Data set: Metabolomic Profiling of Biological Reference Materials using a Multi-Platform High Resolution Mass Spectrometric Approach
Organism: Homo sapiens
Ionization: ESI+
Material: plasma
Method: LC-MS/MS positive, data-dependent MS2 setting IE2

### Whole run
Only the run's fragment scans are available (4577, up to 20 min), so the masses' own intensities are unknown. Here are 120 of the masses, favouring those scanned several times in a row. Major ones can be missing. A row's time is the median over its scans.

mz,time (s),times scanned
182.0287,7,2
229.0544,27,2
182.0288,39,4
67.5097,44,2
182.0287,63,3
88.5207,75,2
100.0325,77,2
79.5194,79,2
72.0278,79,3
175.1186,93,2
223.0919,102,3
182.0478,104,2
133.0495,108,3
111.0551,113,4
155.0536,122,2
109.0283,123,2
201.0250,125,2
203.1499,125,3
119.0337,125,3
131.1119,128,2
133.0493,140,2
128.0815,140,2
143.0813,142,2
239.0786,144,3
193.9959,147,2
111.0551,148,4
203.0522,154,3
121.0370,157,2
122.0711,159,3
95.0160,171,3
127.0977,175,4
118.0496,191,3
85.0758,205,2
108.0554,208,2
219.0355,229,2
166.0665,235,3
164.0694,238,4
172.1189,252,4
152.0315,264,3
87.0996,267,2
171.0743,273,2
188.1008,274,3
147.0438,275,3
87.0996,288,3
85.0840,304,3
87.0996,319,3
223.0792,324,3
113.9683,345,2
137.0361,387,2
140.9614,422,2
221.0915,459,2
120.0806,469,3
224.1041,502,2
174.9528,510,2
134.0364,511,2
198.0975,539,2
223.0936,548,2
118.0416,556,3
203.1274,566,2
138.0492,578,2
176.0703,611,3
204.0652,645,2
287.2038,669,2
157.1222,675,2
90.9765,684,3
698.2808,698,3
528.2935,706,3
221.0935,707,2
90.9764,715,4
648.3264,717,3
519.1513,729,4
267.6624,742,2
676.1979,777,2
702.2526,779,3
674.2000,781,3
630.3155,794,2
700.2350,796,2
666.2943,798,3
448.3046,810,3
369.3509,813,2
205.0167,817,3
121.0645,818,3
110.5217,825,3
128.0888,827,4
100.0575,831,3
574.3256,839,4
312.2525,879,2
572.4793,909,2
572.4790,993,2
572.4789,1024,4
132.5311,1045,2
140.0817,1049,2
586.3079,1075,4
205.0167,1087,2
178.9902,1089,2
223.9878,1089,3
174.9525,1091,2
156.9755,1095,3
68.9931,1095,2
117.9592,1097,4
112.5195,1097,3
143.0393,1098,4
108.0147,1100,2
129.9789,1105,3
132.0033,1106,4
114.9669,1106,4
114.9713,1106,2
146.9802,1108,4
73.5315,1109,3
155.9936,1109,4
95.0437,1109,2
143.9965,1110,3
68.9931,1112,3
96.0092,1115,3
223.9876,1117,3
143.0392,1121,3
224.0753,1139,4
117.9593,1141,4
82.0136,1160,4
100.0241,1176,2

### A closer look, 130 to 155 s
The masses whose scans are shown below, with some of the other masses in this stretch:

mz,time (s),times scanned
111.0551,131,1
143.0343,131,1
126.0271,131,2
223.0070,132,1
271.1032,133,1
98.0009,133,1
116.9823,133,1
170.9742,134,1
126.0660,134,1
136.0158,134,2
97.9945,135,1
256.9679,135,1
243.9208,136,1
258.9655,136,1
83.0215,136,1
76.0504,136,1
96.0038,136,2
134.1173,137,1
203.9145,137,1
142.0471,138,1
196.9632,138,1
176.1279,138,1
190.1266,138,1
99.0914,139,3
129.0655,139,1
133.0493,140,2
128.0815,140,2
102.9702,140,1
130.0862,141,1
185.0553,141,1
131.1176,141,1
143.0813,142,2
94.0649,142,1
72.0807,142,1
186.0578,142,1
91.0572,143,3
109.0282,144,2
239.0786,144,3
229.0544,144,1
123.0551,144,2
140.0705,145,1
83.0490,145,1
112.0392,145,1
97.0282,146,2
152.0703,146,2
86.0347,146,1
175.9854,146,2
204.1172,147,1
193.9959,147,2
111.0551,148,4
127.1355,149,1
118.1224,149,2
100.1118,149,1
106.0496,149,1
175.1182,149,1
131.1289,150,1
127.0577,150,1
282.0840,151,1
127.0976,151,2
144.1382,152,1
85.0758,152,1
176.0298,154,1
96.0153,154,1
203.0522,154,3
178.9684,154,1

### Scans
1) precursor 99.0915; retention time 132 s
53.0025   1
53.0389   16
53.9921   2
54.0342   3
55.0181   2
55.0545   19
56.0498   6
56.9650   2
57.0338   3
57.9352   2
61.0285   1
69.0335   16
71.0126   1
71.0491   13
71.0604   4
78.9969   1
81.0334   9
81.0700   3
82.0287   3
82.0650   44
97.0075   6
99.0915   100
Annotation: Likely formula C5H10N2 ([M+H]+, ion C5H11N2+).
Peak assignments:
  m/z 53.0389 C4H5+ (CH6N2 lost)
  m/z 54.0342 C3H4N+ (C2H7N lost)
  m/z 55.0545 C4H7+ (CH4N2 lost)
  m/z 56.0498 C3H6N+ (C2H5N lost)
  m/z 71.0604 C3H7N2+ (C2H4 lost)
  m/z 82.0650 C5H8N+ (NH3 lost)
  m/z 99.0915 precursor

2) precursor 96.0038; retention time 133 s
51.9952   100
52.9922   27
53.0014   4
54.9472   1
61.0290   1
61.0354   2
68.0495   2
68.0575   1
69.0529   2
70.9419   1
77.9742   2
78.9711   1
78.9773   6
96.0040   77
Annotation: Tentatively chlorourea, NC(=O)NCl (CH3ClN2O, [M+H]+). The selected precursor is its M+1 isotope peak.

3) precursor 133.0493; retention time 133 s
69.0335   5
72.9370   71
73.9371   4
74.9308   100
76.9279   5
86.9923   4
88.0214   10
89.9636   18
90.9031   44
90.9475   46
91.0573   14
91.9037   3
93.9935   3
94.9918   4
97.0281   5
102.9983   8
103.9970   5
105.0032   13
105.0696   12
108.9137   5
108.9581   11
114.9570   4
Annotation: Likely formula C5H8O4 ([M+H]+, ion C5H9O4+). Much of the strong signal is not assigned to this ion.

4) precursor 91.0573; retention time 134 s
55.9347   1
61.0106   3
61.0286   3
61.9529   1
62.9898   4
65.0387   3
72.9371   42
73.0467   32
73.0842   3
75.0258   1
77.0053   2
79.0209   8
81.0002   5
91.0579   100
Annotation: Losses from the precursor: H2O to 73.0467.

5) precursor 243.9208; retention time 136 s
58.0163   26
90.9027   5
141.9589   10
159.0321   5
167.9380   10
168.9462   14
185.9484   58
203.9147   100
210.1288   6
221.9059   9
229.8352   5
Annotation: Reads as inorganic or metal-containing ion.

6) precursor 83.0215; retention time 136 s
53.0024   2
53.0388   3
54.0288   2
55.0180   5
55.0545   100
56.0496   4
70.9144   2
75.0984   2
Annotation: Best ion formula, uncertain: CH4N2NaO+.

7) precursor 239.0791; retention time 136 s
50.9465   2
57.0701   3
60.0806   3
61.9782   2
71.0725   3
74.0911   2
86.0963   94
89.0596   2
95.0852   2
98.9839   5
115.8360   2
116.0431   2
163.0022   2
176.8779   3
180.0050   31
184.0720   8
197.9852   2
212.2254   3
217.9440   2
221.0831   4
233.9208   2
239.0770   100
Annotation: Losses from the precursor: C3H9N to 180.0050. Small ions: 86.0963 C5H12N+.

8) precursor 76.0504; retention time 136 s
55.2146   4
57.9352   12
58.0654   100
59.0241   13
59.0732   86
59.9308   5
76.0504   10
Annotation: Best ion formula, uncertain: CH6N3O+. Much of the strong signal is not assigned to this ion.

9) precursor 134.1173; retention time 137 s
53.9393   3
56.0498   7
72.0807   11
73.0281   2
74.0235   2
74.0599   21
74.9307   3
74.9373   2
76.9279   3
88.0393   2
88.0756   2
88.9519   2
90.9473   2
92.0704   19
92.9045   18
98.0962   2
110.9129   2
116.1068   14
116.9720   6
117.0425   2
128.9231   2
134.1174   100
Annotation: The ion is C6H16NO2+. Another ion of the same compound would help confirm this.
Peak assignments:
  m/z 56.0498 C3H6N+
  m/z 72.0807 C4H10N+ (C2H6O2 lost)
  m/z 73.0281 C3H5O2+
  m/z 74.0599 C3H8NO+ (C3H8O lost)
  m/z 88.0756 C4H10NO+ (C2H6O lost)
  m/z 92.0704 C3H10NO2+ (C3H6 lost)
  m/z 98.0962 C6H12N+ (2 H2O lost)
  m/z 116.1068 C6H14NO+ (H2O lost)
  m/z 134.1174 precursor

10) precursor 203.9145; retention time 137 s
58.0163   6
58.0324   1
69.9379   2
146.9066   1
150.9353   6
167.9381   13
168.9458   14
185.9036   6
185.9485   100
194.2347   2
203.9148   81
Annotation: Reads as inorganic or metal-containing ion.

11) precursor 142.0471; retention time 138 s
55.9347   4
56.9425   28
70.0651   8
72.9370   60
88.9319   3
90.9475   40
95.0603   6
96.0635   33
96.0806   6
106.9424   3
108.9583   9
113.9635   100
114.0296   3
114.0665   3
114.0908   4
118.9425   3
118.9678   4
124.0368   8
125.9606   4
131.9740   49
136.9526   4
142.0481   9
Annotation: Reads as inorganic or metal-containing ion.

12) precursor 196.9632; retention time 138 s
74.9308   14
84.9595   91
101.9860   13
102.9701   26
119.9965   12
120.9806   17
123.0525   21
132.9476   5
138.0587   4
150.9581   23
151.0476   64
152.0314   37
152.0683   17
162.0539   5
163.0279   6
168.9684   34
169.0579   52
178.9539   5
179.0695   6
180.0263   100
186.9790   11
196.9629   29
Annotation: Reads as inorganic or metal-containing ion. A better scan would help confirm this.

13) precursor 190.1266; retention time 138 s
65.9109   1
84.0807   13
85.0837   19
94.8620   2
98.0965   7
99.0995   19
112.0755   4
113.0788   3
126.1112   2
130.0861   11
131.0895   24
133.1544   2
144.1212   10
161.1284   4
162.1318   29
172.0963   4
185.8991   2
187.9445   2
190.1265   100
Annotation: The ion is C8H17N2O3+. The selected precursor is its M+1 isotope peak.

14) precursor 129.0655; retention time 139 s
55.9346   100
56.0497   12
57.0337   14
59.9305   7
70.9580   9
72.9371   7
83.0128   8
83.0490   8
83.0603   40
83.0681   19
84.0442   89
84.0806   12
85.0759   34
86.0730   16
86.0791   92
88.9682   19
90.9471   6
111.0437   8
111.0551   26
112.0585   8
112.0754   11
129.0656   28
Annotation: Likely formula C5H8N2O2 ([M+H]+, ion C5H9N2O2+).

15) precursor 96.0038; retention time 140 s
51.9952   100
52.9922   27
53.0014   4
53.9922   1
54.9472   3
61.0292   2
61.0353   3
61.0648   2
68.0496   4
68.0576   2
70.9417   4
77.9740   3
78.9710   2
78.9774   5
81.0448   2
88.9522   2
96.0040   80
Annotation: Likely formula CH3ClN2O ([M+H]+, ion CH4ClN2O+). The selected precursor is its M+1 isotope peak.

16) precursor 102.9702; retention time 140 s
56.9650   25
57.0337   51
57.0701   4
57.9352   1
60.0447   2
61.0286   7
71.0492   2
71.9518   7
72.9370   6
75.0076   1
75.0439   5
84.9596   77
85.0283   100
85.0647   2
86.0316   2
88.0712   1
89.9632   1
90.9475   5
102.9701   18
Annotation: Reads as inorganic or metal-containing ion.

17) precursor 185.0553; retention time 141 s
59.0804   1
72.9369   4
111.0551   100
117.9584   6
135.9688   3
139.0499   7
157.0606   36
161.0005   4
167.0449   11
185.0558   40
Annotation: Likely formula C7H8N2O4 ([M+H]+, ion C7H9N2O4+).
Peak assignments:
  m/z 111.0551 C5H7N2O+ (C2H2O3 lost)
  m/z 139.0499 C6H7N2O2+ (CH2O2 lost)
  m/z 157.0606 C6H9N2O3+ (CO lost)
  m/z 167.0449 C7H7N2O3+ (H2O lost)
  m/z 185.0558 precursor

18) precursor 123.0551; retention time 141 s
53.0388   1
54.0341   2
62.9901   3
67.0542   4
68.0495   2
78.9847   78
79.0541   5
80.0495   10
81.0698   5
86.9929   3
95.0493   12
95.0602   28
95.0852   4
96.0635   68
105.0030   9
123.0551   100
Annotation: The ion is C6H7N2O+.

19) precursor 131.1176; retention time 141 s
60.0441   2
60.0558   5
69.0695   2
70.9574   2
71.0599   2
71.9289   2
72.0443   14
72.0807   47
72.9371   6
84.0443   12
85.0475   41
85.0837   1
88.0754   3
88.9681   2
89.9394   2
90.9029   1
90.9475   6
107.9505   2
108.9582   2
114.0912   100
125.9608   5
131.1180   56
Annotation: Tentatively N-acetylputrescine, CC(=O)NCCCCN (C6H14N2O, [M+H]+). Class: Carboximidic acids and derivatives.
Peak assignments:
  m/z 72.0443 C3H6NO+ (C3H9N lost)
  m/z 72.0807 C4H10N+ (C2H5NO lost)
  m/z 114.0912 C6H12NO+ (NH3 lost)
  m/z 131.1180 precursor
Candidates for C6H14N2O [M+H]+, with the chance of each:
  N-acetylputrescine, CC(=O)NCCCCN 0.58
  not listed 0.42

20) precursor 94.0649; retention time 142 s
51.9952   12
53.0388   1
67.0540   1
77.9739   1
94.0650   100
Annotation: The ion is C6H8N+.

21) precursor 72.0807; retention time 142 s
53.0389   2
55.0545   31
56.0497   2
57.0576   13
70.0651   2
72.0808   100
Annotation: Likely formula C4H9N ([M+H]+, ion C4H10N+).
Peak assignments:
  m/z 55.0545 C4H7+ (NH3 lost)
  m/z 56.0497 C3H6N+ (CH4 lost)
  m/z 72.0808 precursor
Candidates, with the chance of each:
  Pyrrolidine, C1CCNC1 as [M+H]+ 0.19
  1-amino-2-methylpropan-2-ol, CC(C)(O)CN as [M+H-H2O]+ 0.05
  not listed 0.76

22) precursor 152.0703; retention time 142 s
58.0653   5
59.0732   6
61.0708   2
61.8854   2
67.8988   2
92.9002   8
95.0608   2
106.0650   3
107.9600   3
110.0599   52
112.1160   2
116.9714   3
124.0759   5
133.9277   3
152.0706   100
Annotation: Tentatively Acetaminophen, CC(=O)Nc1ccc(O)cc1 (C8H9NO2, [M+H]+).
Peak assignments:
  m/z 106.0650 C7H8N+ (CH2O2 lost)
  m/z 110.0599 C6H8NO+ (C2H2O lost)
  m/z 124.0759 C7H10NO+ (CO lost)
  m/z 152.0706 precursor
Candidates for C8H9NO2 [M+H]+, with the chance of each:
  Acetaminophen, CC(=O)Nc1ccc(O)cc1 0.70
  not listed 0.30

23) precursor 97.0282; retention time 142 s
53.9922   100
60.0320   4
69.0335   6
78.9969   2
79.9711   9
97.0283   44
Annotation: The ion is C5H5O2+. A better scan would help confirm this.

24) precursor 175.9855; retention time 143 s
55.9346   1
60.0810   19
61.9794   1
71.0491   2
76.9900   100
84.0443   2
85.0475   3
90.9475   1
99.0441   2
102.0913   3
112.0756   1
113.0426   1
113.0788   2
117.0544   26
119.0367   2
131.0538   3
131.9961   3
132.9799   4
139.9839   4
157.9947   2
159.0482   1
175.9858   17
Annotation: Not annotated.

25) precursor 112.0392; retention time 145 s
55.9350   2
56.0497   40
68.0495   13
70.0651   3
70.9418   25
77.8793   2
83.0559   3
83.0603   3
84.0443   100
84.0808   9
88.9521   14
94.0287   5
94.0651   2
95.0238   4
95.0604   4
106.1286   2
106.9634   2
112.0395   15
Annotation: The ion is C5H6NO2+.
Peak assignments:
  m/z 56.0497 C3H6N+ (C2O2 lost)
  m/z 68.0495 C4H6N+ (CO2 lost)
  m/z 84.0443 C4H6NO+ (CO lost)
  m/z 94.0287 C5H4NO+ (H2O lost)
  m/z 112.0395 precursor
Candidates, with the chance of each:
  5-hydroxy-1H-pyrrole-2-carbaldehyde, O=Cc1ccc(O)[nH]1 as [M+H]+ 0.10
  3-hydroxy-1H-pyrrole-2-carbaldehyde, O=Cc1[nH]ccc1O as [M+H]+ 0.08
  Pyroglutamic acid, O=C1CCC(C(=O)O)N1 as [M+H-H2O]+ 0.06
  5-imino-4-methylfuran-2-one, CC1=CC(=O)OC1=N as [M+H]+ 0.04
  not listed 0.72

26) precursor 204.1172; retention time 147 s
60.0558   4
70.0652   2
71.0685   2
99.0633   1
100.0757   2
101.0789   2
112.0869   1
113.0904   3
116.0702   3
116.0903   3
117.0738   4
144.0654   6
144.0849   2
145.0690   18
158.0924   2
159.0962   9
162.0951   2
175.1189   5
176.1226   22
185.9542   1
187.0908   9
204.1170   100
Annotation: The ion is C7H15N4O3+. The selected precursor is its M+1 isotope peak.

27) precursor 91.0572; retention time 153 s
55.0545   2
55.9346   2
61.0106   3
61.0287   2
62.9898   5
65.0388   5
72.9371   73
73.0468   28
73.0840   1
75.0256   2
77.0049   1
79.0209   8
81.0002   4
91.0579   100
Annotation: Losses from the precursor: H2O to 73.0468.

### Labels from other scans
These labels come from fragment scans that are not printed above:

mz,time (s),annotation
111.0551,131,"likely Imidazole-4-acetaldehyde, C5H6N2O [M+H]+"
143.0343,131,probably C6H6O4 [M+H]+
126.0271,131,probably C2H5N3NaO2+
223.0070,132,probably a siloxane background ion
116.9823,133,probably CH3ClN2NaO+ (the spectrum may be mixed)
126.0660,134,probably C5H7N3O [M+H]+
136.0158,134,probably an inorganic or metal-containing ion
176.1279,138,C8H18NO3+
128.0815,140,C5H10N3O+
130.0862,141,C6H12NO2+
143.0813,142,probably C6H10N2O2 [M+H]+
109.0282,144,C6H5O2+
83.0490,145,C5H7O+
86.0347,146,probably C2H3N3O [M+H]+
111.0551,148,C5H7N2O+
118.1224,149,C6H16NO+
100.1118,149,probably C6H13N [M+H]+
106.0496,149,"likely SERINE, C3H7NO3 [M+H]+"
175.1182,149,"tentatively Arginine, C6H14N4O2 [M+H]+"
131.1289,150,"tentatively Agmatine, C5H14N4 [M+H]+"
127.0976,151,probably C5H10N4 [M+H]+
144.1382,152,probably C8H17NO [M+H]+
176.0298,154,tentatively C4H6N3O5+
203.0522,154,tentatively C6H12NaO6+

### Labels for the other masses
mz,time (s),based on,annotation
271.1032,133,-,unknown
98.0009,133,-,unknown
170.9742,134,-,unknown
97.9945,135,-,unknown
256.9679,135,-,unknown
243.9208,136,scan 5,probably an inorganic or metal-containing ion
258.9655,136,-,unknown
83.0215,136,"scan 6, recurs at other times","tentatively CH4N2NaO+ (perhaps background, or a peak's tail)"
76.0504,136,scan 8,tentatively CH6N3O+ (the spectrum may be mixed)
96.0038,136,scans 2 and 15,perhaps an isotope peak of CH4ClN2O+
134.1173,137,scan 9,probably C6H16NO2+
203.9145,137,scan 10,probably an inorganic or metal-containing ion
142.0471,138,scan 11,probably an inorganic or metal-containing ion
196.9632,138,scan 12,probably an inorganic or metal-containing ion
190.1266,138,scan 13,perhaps an isotope peak of C8H17N2O3+
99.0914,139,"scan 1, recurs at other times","probably C5H10N2 [M+H]+ (perhaps background, or a peak's tail)"
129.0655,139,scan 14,probably C5H8N2O2 [M+H]+
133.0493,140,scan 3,probably C5H8O4 [M+H]+ (the spectrum may be mixed)
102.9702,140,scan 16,probably an inorganic or metal-containing ion
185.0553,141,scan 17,probably C7H8N2O4 [M+H]+
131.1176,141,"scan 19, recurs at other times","tentatively N-acetylputrescine, C6H14N2O [M+H]+ (perhaps background, or a peak's tail)"
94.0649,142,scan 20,probably C6H8N+
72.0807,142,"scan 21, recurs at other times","probably C4H9N [M+H]+ (perhaps background, or a peak's tail)"
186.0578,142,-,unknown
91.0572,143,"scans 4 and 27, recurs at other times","unknown (perhaps background, or a peak's tail)"
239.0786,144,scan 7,unknown
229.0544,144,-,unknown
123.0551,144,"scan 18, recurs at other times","probably C6H7N2O+ (perhaps background, or a peak's tail)"
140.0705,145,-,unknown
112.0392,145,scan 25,C5H6NO2+
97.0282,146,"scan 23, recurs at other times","probably C5H5O2+ (perhaps background, or a peak's tail)"
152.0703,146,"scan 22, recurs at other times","tentatively Acetaminophen, C8H9NO2 [M+H]+ (perhaps background, or a peak's tail)"
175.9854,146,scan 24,unknown
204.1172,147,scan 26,perhaps an isotope peak of C7H15N4O3+
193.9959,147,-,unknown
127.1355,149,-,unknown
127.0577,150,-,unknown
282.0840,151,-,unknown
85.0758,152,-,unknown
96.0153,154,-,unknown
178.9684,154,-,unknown